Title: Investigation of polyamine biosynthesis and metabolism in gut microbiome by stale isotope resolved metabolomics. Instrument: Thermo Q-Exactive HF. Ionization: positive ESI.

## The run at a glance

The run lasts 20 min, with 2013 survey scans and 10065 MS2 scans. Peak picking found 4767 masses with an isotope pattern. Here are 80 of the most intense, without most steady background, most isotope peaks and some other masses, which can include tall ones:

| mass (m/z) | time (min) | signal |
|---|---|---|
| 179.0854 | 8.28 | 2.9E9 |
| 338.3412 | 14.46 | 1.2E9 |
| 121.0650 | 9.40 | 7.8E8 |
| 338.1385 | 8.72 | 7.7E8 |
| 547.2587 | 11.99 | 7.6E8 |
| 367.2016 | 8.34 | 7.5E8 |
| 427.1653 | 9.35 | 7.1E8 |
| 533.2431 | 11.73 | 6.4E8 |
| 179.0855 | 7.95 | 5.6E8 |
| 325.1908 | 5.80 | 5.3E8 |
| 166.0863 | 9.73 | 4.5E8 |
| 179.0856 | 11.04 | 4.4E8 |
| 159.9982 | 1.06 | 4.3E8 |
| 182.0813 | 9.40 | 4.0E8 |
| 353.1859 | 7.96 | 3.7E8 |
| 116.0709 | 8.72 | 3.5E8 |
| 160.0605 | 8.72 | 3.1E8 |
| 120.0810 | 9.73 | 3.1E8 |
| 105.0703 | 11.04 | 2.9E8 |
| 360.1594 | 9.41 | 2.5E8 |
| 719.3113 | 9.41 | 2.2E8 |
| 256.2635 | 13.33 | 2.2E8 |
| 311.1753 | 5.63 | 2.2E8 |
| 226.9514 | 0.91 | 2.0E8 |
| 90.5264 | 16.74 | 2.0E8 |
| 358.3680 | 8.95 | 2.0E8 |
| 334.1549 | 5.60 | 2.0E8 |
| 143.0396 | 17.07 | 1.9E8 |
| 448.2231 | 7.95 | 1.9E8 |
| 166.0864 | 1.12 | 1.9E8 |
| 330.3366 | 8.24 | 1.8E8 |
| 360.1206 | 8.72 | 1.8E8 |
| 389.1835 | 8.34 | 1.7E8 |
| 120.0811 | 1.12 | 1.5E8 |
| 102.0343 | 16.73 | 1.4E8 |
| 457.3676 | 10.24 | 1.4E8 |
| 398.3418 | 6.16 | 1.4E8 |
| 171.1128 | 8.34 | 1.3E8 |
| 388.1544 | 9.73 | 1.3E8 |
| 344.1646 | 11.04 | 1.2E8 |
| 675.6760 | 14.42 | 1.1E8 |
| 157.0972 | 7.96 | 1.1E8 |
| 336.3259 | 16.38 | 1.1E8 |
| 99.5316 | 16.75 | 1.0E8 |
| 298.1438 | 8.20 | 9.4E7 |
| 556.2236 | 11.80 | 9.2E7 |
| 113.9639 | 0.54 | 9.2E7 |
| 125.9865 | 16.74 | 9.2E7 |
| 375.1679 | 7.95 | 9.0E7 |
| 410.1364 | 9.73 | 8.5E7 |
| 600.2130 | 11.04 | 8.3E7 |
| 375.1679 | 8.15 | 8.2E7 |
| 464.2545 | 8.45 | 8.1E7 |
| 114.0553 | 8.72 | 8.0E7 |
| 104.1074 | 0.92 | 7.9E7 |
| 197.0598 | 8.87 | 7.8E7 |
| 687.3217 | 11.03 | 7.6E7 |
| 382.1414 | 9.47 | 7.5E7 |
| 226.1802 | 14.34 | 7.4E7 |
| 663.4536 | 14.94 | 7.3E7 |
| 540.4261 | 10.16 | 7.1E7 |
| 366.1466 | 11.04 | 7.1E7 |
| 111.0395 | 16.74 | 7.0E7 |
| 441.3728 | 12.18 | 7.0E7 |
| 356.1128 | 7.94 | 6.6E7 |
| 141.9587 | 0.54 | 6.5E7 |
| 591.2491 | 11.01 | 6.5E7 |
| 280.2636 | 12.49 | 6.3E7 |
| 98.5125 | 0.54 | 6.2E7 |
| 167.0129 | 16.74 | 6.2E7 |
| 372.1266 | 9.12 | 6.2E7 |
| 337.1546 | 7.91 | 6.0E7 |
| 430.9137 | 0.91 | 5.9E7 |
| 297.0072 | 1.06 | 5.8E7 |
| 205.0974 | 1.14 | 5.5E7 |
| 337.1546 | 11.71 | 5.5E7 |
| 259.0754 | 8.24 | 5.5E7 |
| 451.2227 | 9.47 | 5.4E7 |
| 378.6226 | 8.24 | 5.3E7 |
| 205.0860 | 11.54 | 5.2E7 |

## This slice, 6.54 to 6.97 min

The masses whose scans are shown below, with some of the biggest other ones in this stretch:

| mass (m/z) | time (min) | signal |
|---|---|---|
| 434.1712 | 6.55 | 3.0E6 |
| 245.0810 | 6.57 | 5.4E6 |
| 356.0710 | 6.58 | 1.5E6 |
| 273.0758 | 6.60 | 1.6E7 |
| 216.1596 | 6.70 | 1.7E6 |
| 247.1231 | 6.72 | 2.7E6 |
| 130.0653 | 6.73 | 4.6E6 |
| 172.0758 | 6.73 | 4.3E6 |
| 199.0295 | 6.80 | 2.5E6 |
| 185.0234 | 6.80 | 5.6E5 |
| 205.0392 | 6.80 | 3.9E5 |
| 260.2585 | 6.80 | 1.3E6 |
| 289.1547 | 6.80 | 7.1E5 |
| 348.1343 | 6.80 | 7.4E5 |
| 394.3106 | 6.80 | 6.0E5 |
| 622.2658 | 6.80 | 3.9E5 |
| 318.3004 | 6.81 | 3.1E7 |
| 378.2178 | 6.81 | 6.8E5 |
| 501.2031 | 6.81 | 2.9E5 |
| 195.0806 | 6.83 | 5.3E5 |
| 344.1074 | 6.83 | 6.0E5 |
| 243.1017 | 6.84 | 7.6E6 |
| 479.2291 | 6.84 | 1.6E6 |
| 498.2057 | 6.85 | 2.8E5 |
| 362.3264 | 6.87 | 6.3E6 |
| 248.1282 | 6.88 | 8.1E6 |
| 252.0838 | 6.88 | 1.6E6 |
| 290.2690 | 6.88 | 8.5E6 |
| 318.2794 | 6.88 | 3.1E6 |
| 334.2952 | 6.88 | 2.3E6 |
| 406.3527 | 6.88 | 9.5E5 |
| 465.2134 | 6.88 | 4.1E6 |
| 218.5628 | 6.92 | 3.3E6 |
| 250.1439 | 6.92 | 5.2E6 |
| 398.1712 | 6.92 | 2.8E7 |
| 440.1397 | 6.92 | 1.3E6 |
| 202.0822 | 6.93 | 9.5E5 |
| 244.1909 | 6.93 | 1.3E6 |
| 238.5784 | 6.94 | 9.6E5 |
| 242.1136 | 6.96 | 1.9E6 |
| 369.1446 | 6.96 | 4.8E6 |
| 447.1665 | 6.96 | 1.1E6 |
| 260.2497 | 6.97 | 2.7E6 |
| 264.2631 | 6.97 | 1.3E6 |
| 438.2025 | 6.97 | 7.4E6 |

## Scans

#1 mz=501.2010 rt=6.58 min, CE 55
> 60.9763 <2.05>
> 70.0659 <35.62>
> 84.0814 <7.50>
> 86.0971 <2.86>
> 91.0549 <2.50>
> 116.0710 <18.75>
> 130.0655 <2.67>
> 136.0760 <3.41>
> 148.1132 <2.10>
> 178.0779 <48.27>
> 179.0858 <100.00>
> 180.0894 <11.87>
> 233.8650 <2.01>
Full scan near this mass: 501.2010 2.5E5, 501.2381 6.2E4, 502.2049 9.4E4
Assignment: Composition C29H29N2O6+; not identified further. Class: Carboxylic acids and derivatives.
Annotated peaks: 70.0659: C4H8N+; 84.0814: C5H10N+; 116.0710: C5H10NO2+; 178.0779: C14H10+•; 179.0858: C14H11+

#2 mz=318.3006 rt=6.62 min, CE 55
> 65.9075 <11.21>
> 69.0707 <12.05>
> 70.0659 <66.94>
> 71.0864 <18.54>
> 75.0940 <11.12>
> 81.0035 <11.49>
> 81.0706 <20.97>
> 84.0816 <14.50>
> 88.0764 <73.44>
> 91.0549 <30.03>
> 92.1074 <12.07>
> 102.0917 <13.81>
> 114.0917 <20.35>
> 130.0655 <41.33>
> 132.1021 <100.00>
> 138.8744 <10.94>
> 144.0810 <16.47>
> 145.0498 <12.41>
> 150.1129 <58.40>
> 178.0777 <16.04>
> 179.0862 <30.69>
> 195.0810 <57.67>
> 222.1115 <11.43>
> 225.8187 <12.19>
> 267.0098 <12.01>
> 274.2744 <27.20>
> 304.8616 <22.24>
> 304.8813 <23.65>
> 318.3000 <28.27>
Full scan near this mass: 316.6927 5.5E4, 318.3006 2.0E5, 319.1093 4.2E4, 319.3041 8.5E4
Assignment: Composition C18H40NO3+; not identified further.
Annotated peaks: 69.0707: C5H9+; 70.0659: C4H8N+; 71.0864: C5H11+; 81.0706: C6H9+; 84.0816: C5H10N+; 88.0764: C4H10NO+; 91.0549: C7H7+; 102.0917: C5H12NO+; 114.0917: C6H12NO+; 132.1021: C6H14NO2+ loss of C12H26O; 150.1129: C6H16NO3+ loss of C12H24; 274.2744: C16H36NO2+ loss of C2H4O; 318.3000: precursor

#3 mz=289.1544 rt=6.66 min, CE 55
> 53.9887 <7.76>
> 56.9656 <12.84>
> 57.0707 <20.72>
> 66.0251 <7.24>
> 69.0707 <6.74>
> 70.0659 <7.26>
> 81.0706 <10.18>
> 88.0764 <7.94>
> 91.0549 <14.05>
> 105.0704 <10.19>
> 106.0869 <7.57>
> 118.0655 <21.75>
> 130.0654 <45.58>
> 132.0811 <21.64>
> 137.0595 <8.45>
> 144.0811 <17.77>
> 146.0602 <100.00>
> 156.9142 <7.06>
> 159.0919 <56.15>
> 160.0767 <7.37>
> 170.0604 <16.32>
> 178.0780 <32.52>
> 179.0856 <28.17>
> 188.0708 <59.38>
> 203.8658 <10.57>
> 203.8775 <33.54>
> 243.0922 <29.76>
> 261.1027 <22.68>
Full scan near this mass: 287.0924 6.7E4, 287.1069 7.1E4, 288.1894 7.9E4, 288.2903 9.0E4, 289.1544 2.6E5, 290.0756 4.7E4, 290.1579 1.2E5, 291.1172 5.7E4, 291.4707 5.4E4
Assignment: [M+H]+ of C16H20N2O3. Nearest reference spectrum Trp-C5:0, CCCCC(=O)NC(Cc1c[nH]c2ccccc12)C(=O)O; the fit is partial, so an isomer is as likely.
Annotated peaks: 57.0707: C4H9+; 118.0655: C8H8N+ loss of C8H13NO3; 130.0654: C9H8N+ loss of C7H13NO3; 132.0811: C9H10N+ loss of C7H11NO3; 144.0811: C10H10N+ loss of C6H11NO3; 146.0602: C9H8NO+ loss of C7H13NO2; 159.0919: C10H11N2+ loss of C6H10O3; 160.0767: C10H10NO+ loss of C6H11NO2; 170.0604: C11H8NO+ loss of C5H13NO2; 188.0708: C11H10NO2+ loss of C5H11NO

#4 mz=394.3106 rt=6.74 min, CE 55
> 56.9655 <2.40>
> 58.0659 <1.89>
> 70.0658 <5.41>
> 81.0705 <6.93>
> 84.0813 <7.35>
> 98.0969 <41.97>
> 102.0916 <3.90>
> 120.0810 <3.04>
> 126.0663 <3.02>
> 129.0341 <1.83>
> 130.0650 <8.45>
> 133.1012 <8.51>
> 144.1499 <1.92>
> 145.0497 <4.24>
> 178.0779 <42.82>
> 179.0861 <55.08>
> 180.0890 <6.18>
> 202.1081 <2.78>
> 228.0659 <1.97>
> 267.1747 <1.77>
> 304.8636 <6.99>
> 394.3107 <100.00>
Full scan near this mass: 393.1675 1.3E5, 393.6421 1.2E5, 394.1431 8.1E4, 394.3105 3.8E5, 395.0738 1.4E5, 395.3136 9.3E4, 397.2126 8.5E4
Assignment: C27H40NO+; most likely C27H39NO as [M+H]+. No structure assigned.
Annotated peaks: 70.0658: C4H8N+; 81.0705: C6H9+; 84.0813: C5H10N+; 98.0969: C6H12N+; 102.0916: C5H12NO+; 120.0810: C8H10N+; 130.0650: C9H8N+; 133.1012: C10H13+; 178.0779: C14H10+•; 179.0861: C14H11+; 394.3107: precursor

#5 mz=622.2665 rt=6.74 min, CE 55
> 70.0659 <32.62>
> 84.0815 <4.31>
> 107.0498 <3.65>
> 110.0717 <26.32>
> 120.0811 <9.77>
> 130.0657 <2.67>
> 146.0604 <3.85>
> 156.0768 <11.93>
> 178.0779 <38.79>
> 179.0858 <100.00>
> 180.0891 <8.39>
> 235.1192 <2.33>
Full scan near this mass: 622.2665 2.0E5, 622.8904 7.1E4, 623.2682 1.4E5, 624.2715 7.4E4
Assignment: Fragments with one fitting formula: 120.0811 C8H10N+, 110.0717 C5H8N3+, 70.0659 C4H8N+. Commonly read as 110.0717 (histidine immonium), 70.0659 (proline immonium), though other structures fit.

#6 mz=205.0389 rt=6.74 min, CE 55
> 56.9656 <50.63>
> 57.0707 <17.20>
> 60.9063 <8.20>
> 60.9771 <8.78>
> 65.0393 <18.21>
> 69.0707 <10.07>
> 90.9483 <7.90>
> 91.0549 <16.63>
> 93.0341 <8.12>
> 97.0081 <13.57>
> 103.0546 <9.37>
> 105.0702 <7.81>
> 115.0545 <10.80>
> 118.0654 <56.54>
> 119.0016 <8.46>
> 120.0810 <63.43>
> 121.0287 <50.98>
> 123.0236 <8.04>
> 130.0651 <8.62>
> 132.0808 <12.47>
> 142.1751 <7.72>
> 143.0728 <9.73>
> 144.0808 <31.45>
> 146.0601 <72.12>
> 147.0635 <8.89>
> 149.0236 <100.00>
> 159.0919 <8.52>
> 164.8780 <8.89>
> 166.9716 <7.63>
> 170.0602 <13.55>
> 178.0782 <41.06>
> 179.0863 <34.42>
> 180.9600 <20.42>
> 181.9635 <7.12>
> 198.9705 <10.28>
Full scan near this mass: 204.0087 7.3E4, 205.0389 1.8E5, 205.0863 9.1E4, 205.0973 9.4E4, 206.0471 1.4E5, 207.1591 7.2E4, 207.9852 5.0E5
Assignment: Fragments with one fitting formula: 149.0236 C8H5O3+, 93.0341 C6H5O+, 69.0707 C5H9+, 65.0393 C5H5+. Commonly read as 149.0236 (phthalate), though other structures fit. The spectrum may be mixed.

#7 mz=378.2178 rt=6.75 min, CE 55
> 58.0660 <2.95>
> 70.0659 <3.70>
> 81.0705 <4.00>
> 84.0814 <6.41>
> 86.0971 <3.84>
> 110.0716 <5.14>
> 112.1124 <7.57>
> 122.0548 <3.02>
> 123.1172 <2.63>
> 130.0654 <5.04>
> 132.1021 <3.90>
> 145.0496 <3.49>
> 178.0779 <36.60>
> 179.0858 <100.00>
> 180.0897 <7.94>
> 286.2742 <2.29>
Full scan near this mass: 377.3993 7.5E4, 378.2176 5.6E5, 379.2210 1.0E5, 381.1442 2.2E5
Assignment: Formula candidates: C23H28N3O2+ 0.89. The first would be C23H27N3O2 as [M+H]+. If C23H28N3O2+: fragments: 179.0858 C14H11+, 130.0654 C9H8N+, 112.1124 C7H14N+, 110.0716 C5H8N3+, 84.0814 C5H10N+, 81.0705 C6H9+.

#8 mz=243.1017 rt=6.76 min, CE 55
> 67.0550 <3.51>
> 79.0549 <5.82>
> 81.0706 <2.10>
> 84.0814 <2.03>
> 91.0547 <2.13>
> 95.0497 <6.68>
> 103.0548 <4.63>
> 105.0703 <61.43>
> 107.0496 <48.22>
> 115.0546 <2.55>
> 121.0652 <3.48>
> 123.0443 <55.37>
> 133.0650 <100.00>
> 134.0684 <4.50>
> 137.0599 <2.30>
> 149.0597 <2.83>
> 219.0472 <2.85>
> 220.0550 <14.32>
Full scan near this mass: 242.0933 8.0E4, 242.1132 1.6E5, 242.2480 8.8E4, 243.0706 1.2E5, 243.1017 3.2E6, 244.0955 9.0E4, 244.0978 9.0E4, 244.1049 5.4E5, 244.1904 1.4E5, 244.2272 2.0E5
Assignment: C15H15O3+; most likely C15H14O3 as [M+H]+. No structure assigned. Class: Isoflavonoids.
Annotated peaks: 79.0549: C6H7+ loss of C9H8O3; 95.0497: C6H7O+ loss of C9H8O2; 103.0548: C8H7+ loss of C7H8O3; 105.0703: C8H9+ loss of C7H6O3; 107.0496: C7H7O+ loss of C8H8O2; 123.0443: C7H7O2+ loss of C8H8O; 133.0650: C9H9O+ loss of C6H6O2

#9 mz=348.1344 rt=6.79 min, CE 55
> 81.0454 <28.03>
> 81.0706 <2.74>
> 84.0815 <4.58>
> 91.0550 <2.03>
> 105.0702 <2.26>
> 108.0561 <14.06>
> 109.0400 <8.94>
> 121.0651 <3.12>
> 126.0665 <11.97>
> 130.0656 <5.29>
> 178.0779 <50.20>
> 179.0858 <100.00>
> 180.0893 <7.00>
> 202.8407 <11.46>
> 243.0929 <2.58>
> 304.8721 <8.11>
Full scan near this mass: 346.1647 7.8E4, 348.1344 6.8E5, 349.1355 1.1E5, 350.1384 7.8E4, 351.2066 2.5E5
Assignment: Best ion formula, uncertain: C20H18N3O3+.
Annotated peaks: 81.0454: C4H5N2+; 84.0815: C5H10N+; 108.0561: C5H6N3+; 109.0400: C5H5N2O+; 126.0665: C5H8N3O+; 130.0656: C9H8N+; 178.0779: C14H10+•; 179.0858: C14H11+ loss of C6H7N3O3

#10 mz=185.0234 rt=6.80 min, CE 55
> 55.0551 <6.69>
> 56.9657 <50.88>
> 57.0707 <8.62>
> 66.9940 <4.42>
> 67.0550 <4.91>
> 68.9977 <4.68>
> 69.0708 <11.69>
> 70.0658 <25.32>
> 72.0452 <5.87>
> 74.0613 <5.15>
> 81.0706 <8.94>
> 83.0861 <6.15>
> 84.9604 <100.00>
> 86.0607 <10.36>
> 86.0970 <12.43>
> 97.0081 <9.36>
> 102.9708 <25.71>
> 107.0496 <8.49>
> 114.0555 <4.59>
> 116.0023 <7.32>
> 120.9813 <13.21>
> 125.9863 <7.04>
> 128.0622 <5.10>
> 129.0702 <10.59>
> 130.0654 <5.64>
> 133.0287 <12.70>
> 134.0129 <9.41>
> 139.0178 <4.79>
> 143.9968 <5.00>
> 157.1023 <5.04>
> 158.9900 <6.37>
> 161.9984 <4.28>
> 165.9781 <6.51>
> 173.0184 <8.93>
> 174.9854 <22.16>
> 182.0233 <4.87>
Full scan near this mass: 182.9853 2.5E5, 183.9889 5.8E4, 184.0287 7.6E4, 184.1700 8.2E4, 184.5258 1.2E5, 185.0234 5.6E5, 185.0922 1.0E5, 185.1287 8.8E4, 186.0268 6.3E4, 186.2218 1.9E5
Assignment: Fragments with one fitting formula: 107.0496 C7H7O+.

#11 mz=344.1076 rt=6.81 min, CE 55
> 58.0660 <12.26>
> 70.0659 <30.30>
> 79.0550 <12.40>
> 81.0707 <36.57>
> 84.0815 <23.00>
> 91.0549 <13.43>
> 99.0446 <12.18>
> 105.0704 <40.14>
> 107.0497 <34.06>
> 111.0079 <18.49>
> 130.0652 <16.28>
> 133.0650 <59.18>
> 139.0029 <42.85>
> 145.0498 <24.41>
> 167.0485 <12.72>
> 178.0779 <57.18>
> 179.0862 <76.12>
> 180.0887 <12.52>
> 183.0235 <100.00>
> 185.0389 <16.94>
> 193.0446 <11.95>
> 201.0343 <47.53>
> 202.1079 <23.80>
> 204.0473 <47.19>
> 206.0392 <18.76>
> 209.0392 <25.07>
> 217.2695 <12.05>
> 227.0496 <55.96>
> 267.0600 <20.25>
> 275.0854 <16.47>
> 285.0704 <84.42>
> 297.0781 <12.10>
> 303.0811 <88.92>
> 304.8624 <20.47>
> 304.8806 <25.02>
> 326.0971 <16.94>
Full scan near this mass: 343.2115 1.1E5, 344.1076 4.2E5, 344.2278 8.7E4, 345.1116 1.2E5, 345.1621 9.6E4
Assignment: Losses from the precursor: H2O to 326.0971. Fragments with one fitting formula: 133.0650 C9H9O+, 130.0652 C9H8N+, 107.0497 C7H7O+, 105.0704 C8H9+, 91.0549 C7H7+, 84.0815 C5H10N+, 81.0707 C6H9+, 79.0550 C6H7+, 70.0659 C4H8N+. Commonly read as 130.0652 (indole methylene), 84.0815 (lysine or pipecolate immonium), 70.0659 (proline immonium), though other structures fit. Formula candidates: C25H14NO+ 0.73. The first would be C25H13NO as [M+H]+.

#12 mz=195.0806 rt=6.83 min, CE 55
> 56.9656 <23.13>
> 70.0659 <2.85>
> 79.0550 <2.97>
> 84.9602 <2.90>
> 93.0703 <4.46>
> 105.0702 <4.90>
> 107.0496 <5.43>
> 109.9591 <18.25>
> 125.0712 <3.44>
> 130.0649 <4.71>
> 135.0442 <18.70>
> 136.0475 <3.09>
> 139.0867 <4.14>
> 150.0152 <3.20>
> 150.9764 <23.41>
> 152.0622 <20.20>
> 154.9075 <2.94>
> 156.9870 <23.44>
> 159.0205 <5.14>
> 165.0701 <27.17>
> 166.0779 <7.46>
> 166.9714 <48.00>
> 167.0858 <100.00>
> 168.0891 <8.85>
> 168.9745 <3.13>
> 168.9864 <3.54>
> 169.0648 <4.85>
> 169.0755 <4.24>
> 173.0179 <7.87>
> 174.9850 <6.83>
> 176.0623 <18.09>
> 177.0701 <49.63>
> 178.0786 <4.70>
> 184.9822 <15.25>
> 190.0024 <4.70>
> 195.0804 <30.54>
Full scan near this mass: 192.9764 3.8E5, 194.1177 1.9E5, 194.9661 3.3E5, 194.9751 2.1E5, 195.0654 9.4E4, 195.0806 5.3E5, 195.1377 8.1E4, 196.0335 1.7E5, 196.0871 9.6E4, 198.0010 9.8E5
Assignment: Composition C14H11O+; not identified further.
Annotated peaks: 107.0496: C7H7O+ loss of C7H4; 152.0622: C12H8+•; 165.0701: C13H9+ loss of CH2O; 167.0858: C13H11+ loss of CO; 169.0648: C12H9O+ loss of C2H2; 176.0623: C14H8+•; 177.0701: C14H9+ loss of H2O; 195.0804: precursor

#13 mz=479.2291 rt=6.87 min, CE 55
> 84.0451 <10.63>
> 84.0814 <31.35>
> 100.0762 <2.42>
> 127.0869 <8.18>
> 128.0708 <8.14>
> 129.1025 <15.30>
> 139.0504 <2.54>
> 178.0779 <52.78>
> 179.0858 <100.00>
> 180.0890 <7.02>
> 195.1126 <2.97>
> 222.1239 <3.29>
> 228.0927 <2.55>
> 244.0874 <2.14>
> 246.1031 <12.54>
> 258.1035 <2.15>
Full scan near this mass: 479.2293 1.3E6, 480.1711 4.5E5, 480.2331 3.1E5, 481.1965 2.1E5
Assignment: Best ion formula, uncertain: C26H31N4O5+.
Annotated peaks: 84.0451: C4H6NO+; 84.0814: C5H10N+; 127.0869: C6H11N2O+; 128.0708: C6H10NO2+; 129.1025: C6H13N2O+; 178.0779: C14H10+•; 179.0858: C14H11+; 246.1031: C16H12N3+

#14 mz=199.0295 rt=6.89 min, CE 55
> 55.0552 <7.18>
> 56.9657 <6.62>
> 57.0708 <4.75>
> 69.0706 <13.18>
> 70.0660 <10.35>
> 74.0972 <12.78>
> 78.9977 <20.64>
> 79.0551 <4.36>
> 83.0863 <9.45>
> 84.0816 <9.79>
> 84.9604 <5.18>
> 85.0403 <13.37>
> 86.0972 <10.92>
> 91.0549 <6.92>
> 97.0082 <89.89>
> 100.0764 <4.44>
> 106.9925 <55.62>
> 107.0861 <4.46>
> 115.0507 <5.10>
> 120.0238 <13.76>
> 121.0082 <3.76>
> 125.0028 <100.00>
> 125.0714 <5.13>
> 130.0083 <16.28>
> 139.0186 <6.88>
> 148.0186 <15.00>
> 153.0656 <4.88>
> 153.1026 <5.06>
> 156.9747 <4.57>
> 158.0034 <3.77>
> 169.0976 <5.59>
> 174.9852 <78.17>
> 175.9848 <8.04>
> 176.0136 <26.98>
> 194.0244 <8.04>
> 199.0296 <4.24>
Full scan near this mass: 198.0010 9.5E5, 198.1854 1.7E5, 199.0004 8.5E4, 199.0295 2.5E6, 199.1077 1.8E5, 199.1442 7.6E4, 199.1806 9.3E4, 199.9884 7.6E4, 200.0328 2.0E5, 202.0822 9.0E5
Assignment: Fragments with one fitting formula: 91.0549 C7H7+, 85.0403 C3H5N2O+.

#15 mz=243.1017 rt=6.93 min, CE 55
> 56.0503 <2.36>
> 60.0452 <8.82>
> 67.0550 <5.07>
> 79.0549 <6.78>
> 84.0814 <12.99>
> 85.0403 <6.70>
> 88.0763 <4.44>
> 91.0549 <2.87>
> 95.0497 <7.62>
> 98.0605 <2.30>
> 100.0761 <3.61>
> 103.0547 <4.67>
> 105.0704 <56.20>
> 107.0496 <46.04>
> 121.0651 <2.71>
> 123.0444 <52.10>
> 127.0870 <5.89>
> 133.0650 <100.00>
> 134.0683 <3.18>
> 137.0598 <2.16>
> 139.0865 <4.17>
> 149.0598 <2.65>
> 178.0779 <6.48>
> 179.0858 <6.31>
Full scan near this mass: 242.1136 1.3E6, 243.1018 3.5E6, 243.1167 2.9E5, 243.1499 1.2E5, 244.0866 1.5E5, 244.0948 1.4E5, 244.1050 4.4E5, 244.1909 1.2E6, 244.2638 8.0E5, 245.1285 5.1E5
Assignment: Fragments with one fitting formula: 133.0650 C9H9O+, 127.0870 C6H11N2O+, 123.0444 C7H7O2+, 107.0496 C7H7O+, 105.0704 C8H9+, 95.0497 C6H7O+, 85.0403 C3H5N2O+, 84.0814 C5H10N+, 79.0549 C6H7+.

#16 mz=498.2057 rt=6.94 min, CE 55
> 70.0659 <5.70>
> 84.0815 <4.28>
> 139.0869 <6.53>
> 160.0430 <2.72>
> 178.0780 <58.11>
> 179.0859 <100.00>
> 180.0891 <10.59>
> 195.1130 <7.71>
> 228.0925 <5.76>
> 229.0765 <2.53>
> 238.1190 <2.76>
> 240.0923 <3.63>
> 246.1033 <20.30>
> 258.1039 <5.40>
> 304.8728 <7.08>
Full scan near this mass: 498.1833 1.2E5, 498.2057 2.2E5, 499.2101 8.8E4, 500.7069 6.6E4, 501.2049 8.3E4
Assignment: Fragments with one fitting formula: 139.0869 C7H11N2O+, 70.0659 C4H8N+.

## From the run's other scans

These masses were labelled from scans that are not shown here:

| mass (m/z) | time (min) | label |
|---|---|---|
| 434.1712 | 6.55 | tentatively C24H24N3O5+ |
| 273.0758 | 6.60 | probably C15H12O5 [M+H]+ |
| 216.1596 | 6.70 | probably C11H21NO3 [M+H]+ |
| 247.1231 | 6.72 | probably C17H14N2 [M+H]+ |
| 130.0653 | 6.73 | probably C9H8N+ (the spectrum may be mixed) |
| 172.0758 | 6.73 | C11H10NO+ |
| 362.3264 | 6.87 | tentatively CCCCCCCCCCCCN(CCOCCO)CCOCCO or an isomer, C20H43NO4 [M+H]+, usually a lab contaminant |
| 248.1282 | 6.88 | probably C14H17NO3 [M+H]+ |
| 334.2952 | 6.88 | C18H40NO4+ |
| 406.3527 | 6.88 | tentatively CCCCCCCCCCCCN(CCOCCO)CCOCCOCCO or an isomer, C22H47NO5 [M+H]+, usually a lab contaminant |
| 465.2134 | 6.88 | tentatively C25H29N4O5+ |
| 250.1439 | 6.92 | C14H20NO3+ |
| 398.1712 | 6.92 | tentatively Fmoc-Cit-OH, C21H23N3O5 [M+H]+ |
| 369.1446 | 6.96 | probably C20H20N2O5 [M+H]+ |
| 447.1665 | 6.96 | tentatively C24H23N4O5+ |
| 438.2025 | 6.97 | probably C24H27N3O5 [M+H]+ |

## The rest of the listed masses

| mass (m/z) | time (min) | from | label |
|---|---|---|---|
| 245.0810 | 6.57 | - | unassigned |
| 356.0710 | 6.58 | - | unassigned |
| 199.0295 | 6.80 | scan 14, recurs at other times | unassigned (perhaps background, or a peak's tail) |
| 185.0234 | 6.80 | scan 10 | unassigned |
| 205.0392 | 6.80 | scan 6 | unassigned |
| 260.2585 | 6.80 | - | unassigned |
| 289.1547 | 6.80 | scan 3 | tentatively Trp-C5:0 or an isomer, C16H20N2O3 [M+H]+ |
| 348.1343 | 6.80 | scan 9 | tentatively C20H18N3O3+ |
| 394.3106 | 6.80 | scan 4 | probably C27H39NO [M+H]+ |
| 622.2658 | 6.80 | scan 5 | unassigned |
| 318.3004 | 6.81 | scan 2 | C18H40NO3+ |
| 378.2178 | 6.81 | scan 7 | unassigned |
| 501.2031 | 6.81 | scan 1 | C29H29N2O6+ |
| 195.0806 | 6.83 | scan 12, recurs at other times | C14H11O+ (perhaps background, or a peak's tail) |
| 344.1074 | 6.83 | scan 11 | unassigned |
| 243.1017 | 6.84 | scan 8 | probably C15H14O3 [M+H]+ |
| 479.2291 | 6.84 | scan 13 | tentatively C26H31N4O5+ |
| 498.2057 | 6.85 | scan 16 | unassigned |
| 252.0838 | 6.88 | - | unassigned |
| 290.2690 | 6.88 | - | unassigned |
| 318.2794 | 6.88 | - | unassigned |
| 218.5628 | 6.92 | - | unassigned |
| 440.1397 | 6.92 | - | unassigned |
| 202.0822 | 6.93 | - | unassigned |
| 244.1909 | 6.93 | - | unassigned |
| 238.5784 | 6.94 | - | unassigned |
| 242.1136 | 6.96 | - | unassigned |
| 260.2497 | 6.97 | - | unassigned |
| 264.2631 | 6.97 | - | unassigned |